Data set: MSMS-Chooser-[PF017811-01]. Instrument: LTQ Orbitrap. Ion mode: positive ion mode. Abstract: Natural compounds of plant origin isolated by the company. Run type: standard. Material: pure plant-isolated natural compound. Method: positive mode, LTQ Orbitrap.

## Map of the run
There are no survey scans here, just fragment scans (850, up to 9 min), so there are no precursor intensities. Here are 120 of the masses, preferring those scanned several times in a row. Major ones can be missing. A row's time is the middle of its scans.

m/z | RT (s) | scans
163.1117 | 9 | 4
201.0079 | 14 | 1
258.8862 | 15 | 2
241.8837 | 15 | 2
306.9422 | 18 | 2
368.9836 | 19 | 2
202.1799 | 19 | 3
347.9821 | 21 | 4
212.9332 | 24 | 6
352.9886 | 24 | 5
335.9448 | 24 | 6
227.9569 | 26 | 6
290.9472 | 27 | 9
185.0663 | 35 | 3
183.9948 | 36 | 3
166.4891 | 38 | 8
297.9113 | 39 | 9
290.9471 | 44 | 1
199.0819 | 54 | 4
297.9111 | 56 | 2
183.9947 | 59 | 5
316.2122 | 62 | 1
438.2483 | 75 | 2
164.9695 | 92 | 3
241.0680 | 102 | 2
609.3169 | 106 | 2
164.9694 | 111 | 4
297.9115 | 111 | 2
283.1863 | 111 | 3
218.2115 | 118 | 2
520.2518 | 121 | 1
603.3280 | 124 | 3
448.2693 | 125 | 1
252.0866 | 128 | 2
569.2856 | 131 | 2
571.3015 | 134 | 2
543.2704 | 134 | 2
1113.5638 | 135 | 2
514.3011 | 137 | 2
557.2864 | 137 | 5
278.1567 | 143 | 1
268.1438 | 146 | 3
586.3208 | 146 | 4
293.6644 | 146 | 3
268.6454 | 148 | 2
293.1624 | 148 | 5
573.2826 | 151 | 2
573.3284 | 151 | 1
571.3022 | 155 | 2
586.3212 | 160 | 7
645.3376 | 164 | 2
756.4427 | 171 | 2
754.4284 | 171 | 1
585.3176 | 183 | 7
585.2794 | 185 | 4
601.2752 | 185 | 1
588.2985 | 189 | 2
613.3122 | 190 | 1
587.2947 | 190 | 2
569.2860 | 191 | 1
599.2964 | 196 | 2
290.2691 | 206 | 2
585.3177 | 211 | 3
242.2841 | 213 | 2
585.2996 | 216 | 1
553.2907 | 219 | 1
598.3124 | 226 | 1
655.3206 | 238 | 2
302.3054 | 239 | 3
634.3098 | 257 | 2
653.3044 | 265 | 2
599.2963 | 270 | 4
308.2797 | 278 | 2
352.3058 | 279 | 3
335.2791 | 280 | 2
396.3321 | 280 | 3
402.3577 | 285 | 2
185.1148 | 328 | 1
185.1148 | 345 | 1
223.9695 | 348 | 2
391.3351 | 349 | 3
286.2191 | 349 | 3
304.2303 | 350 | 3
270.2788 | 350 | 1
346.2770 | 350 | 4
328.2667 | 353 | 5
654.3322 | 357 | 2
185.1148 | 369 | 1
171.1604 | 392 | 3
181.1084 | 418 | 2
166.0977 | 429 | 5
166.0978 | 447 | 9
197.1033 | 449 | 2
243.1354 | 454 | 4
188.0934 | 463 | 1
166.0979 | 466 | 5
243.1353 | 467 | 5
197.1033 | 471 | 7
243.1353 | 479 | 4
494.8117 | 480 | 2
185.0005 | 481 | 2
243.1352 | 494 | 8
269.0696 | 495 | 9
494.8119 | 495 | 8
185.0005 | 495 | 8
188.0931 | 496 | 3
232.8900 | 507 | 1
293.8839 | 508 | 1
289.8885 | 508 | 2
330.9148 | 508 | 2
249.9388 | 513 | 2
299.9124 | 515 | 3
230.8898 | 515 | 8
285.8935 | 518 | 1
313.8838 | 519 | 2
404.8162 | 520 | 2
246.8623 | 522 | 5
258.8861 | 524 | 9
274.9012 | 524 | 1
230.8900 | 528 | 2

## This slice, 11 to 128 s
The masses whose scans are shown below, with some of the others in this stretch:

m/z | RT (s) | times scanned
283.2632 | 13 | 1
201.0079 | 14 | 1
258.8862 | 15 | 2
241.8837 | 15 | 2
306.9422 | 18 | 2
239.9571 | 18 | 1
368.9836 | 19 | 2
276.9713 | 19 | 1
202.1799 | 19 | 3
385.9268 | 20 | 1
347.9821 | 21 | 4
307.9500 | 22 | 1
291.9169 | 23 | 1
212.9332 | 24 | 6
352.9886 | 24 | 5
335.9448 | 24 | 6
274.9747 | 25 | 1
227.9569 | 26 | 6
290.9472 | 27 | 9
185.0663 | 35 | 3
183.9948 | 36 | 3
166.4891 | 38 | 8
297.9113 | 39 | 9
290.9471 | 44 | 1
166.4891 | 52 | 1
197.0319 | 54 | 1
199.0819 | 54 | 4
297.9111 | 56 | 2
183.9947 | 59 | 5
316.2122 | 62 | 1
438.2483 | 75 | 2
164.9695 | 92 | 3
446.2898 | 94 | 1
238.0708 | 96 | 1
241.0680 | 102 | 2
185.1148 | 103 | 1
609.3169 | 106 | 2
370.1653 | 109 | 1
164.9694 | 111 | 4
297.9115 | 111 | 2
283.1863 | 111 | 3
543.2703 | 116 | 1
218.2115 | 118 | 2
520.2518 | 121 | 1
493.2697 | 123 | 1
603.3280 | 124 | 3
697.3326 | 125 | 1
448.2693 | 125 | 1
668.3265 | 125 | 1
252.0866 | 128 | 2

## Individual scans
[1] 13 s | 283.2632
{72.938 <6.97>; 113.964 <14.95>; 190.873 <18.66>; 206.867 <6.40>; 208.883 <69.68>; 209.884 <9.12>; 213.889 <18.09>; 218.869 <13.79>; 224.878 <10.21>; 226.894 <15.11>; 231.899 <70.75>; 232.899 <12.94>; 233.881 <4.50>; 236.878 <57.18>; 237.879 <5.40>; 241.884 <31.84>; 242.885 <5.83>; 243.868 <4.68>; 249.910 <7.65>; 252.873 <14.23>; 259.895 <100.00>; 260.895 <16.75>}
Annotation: Reads as inorganic or metal-containing ion.

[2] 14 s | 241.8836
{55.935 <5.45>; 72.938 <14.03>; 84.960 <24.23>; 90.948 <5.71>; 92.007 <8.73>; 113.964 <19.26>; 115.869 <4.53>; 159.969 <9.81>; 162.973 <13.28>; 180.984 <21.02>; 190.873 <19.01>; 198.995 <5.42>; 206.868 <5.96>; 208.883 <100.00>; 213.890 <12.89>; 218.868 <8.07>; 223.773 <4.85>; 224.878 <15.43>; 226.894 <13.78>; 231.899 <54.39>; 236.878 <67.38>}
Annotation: Reads as inorganic or metal-containing ion.

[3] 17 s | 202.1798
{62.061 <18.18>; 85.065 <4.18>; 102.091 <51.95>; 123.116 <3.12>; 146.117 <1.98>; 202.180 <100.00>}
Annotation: [M+H]+, C11H23NO2, CC1(C)CC(O)CC(C)(C)N1CCO, 4-Hydroxy-1-(2-hydroxyethyl)-2,2,6,6-tetramethylpiperidine [level 2].
Annotated peaks:
  62.061: C2H8NO+
  85.065: C5H9O+
  102.091: C5H12NO+
  123.116: C9H15+
  146.117: C7H16NO2+ (loss of C4H8)
  202.180: precursor

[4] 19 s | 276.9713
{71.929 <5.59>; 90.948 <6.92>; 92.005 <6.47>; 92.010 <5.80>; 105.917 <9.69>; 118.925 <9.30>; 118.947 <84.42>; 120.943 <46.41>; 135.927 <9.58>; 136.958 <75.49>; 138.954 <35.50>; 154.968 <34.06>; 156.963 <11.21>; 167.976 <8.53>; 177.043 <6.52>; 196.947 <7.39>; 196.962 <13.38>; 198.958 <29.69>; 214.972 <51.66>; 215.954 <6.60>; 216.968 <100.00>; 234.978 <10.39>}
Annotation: Reads as inorganic or metal-containing ion.

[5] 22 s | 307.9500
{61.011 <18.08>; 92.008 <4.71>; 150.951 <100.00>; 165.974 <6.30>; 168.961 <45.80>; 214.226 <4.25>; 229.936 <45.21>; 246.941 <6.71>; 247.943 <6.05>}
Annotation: Reads as inorganic or metal-containing ion.

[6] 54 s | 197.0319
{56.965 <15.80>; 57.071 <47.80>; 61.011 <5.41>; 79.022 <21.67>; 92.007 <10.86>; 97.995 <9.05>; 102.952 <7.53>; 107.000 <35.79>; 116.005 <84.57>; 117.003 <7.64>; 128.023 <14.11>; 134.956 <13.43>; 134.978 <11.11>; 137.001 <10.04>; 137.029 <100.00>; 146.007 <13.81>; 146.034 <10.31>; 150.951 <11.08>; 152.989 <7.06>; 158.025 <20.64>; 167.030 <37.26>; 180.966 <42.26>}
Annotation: Low-mass fragments fit 146.034 C7H4N3O+.

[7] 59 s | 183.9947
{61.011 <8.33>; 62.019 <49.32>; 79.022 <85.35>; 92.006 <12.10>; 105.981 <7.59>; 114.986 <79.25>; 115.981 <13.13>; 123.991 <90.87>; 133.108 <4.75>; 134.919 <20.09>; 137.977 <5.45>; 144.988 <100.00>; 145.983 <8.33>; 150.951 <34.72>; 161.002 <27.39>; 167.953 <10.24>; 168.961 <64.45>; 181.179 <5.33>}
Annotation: Reads as inorganic or metal-containing ion.

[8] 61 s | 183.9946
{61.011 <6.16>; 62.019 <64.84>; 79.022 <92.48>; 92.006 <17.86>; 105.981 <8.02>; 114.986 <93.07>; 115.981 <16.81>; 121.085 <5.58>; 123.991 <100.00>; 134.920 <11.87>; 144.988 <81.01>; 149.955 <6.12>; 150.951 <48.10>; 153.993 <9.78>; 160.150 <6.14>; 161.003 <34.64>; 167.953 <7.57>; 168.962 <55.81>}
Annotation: Reads as inorganic or metal-containing ion.

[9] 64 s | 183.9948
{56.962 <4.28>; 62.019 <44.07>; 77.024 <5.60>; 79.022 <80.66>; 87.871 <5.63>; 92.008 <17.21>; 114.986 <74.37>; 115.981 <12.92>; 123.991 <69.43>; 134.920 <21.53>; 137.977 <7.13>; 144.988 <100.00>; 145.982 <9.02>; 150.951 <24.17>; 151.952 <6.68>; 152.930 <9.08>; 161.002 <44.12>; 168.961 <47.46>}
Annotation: Reads as inorganic or metal-containing ion.

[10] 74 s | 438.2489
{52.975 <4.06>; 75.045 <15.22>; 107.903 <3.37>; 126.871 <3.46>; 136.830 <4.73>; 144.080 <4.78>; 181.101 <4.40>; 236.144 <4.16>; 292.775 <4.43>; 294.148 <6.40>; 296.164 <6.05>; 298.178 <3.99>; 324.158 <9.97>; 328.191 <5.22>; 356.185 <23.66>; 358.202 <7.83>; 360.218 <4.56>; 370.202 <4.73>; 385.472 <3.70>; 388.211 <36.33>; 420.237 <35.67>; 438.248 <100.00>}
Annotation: C23H36NO7+; most likely C23H35NO7 as [M+H]+. No structure assigned.
Annotated peaks:
  75.045: C3H7O2+
  144.080: C10H10N+
  181.101: C14H13+
  236.144: C17H18N+
  298.178: C16H26O5+•
  324.158: C20H22NO3+
  328.191: C20H26NO3+
  356.185: C21H26NO4+
  358.202: C21H28NO4+
  360.218: C21H30NO4+ (loss of C2H6O3)
  370.202: C22H28NO4+
  388.211: C22H30NO5+
  420.237: C23H34NO6+ (loss of H2O)
  438.248: precursor

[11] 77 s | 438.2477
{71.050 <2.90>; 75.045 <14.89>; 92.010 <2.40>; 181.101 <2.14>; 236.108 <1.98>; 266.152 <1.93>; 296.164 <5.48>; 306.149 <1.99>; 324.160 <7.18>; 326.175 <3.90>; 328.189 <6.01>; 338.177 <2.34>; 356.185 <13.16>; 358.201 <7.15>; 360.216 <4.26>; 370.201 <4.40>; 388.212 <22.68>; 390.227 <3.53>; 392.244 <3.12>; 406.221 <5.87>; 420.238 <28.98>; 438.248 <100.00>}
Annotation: C23H36NO7+; most likely C23H35NO7 as [M+H]+. No structure assigned.
Annotated peaks:
  71.050: C4H7O+
  75.045: C3H7O2+
  181.101: C14H13+
  236.108: C16H14NO+
  306.149: C20H20NO2+
  324.160: C20H22NO3+
  326.175: C20H24NO3+
  328.189: C20H26NO3+
  356.185: C21H26NO4+
  358.201: C21H28NO4+
  360.216: C21H30NO4+ (loss of C2H6O3)
  370.201: C22H28NO4+
  388.212: C22H30NO5+
  390.227: C22H32NO5+ (loss of CH4O2)
  392.244: C22H34NO5+ (loss of CH2O2)
  406.221: C22H32NO6+ (loss of CH4O)
  420.238: C23H34NO6+ (loss of H2O)
  438.248: precursor

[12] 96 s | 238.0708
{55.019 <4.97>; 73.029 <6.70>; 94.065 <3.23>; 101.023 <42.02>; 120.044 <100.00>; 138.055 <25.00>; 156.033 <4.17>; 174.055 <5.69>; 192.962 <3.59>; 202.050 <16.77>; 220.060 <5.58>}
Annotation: [M+H]+ of C11H11NO5, probably O=C(O)CCC(=O)Nc1ccccc1C(=O)O. Likely class: Benzene and substituted derivatives.
Annotated peaks:
  55.019: C3H3O+
  73.029: C3H5O2+
  101.023: C4H5O3+
  120.044: C7H6NO+
  138.055: C7H8NO2+
  174.055: C10H8NO2+ (loss of CH2O2 + H2O)
  202.050: C11H8NO3+ (loss of 2 H2O)
  220.060: C11H10NO4+ (loss of H2O)
Possible structures for C11H11NO5 [M+H]+ (probability):
  O=C(O)CCC(=O)Nc1ccccc1C(=O)O (82%)
  not listed (18%)

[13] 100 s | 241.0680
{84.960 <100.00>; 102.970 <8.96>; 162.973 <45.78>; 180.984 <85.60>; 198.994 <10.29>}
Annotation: Reads as inorganic or metal-containing ion.

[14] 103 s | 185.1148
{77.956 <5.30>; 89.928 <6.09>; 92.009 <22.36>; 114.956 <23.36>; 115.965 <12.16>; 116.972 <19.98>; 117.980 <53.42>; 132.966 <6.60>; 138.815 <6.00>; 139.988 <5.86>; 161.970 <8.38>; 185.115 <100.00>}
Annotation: Reads as inorganic or metal-containing ion.

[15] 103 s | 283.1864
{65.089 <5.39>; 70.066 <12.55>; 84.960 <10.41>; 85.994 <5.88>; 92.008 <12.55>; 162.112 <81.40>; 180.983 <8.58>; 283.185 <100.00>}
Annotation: [M+H]+ of C11H26N2O6; a weak lead is Bis-tris propane, OCC(CO)(CO)NCCCNC(CO)(CO)CO or something close to it. This scan alone may not settle the call.
Annotated peaks:
  70.066: C4H8N+
  162.112: C7H16NO3+
  283.185: precursor
Possible structures for C11H26N2O6 [M+H]+ (probability):
  Bis-tris propane, OCC(CO)(CO)NCCCNC(CO)(CO)CO (24%)
  OCC(CO)N(CO)CCCN(CO)C(CO)CO (7%)
  not listed (69%)

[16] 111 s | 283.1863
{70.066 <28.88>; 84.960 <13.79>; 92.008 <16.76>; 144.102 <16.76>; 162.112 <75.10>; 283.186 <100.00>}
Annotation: Tentatively Bis-tris propane, OCC(CO)(CO)NCCCNC(CO)(CO)CO (C11H26N2O6, [M+H]+). Likely class: Organonitrogen compounds.
Annotated peaks:
  70.066: C4H8N+
  144.102: C7H14NO2+
  162.112: C7H16NO3+
  283.186: precursor
Possible structures for C11H26N2O6 [M+H]+ (probability):
  Bis-tris propane, OCC(CO)(CO)NCCCNC(CO)(CO)CO (59%)
  not listed (41%)

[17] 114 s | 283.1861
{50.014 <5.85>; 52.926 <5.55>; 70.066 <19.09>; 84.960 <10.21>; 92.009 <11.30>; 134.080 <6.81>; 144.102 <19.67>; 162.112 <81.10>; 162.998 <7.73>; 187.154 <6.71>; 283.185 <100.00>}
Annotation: [M+H]+ of C11H26N2O6; a weak lead is Bis-tris propane, OCC(CO)(CO)NCCCNC(CO)(CO)CO or something close to it. This scan alone may not settle the call.
Annotated peaks:
  70.066: C4H8N+
  134.080: C5H12NO3+
  144.102: C7H14NO2+
  162.112: C7H16NO3+
  283.185: precursor
Possible structures for C11H26N2O6 [M+H]+ (probability):
  Bis-tris propane, OCC(CO)(CO)NCCCNC(CO)(CO)CO (24%)
  OCC(CO)N(CO)CCCN(CO)C(CO)CO (7%)
  not listed (69%)

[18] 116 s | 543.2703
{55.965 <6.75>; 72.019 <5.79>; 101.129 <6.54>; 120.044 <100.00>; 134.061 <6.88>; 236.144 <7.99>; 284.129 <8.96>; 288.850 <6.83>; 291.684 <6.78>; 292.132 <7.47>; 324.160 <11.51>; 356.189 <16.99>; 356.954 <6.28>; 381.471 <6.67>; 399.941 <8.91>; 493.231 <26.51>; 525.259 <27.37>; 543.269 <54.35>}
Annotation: Ion formula probably C29H39N2O8+.
Annotated peaks:
  120.044: C7H6NO+
  134.061: C8H8NO+
  236.144: C17H18N+
  284.129: C17H18NO3+
  292.132: C19H18NO2+
  324.160: C20H22NO3+
  493.231: C28H33N2O6+
  525.259: C29H37N2O7+ (loss of H2O)
  543.269: precursor

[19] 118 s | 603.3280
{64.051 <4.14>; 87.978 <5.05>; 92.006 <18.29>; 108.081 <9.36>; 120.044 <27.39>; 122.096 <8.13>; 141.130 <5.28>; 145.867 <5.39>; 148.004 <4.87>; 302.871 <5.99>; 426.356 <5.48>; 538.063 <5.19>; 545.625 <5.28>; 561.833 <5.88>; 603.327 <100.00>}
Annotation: Low-mass fragments fit 122.096 C8H12N+, 108.081 C7H10N+.

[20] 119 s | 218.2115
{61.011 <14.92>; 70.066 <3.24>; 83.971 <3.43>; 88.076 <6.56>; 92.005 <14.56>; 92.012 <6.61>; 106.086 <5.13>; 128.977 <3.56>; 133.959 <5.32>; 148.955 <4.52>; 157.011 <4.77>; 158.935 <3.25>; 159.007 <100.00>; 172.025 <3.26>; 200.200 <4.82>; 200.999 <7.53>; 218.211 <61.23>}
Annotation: The ion is C12H28NO2+. Much of the strong signal is not assigned to this ion.

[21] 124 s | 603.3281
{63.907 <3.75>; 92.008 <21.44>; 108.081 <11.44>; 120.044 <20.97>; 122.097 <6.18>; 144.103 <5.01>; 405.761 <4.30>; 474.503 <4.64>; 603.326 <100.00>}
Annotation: Low-mass fragments fit 122.097 C8H12N+, 108.081 C7H10N+.

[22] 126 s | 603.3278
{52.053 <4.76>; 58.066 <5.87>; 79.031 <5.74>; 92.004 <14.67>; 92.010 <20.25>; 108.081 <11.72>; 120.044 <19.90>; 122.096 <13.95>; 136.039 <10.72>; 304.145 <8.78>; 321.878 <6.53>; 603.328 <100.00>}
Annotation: Low-mass fragments fit 122.096 C8H12N+, 108.081 C7H10N+.

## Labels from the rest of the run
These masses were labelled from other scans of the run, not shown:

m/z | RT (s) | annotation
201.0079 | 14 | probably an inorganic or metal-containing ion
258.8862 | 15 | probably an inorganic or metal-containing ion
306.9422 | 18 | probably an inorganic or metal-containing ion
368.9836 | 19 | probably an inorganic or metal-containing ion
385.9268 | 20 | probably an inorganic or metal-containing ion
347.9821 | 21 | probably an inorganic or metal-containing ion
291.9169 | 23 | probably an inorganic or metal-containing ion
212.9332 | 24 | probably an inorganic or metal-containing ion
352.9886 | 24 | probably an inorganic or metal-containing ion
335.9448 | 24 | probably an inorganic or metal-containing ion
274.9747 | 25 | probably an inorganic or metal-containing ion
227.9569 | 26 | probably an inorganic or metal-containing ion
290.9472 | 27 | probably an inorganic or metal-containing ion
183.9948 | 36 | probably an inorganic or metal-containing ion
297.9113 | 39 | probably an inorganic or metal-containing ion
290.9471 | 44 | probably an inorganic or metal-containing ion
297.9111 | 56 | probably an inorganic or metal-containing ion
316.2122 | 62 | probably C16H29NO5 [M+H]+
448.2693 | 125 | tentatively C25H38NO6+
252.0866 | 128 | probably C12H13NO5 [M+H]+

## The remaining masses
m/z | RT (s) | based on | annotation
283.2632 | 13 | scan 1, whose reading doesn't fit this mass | unassigned
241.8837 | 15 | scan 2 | probably an inorganic or metal-containing ion
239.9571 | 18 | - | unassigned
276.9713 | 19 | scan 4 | probably an inorganic or metal-containing ion
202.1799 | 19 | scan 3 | putatively 4-Hydroxy-1-(2-hydroxyethyl)-2,2,6,6-tetramethylpiperidine, C11H23NO2 [M+H]+, usually a lab contaminant
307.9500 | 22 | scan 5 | probably an inorganic or metal-containing ion
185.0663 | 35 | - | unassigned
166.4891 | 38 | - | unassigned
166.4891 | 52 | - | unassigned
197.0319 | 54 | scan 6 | unassigned
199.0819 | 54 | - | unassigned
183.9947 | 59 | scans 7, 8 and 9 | probably an inorganic or metal-containing ion
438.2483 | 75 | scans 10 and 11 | probably C23H35NO7 [M+H]+
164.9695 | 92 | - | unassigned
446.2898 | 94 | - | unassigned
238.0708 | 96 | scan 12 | likely O=C(O)CCC(=O)Nc1ccccc1C(=O)O, C11H11NO5 [M+H]+
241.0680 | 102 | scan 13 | probably an inorganic or metal-containing ion
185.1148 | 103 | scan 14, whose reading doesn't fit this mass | unassigned
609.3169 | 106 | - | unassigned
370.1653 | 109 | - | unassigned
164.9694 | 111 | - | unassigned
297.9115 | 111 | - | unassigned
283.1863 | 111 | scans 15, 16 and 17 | tentatively Bis-tris propane or an isomer, C11H26N2O6 [M+H]+, usually a lab contaminant
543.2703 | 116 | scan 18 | tentatively C29H39N2O8+
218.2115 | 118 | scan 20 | probably C12H28NO2+ (the spectrum may be mixed)
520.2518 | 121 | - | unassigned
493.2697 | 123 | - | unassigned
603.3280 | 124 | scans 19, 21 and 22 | unassigned
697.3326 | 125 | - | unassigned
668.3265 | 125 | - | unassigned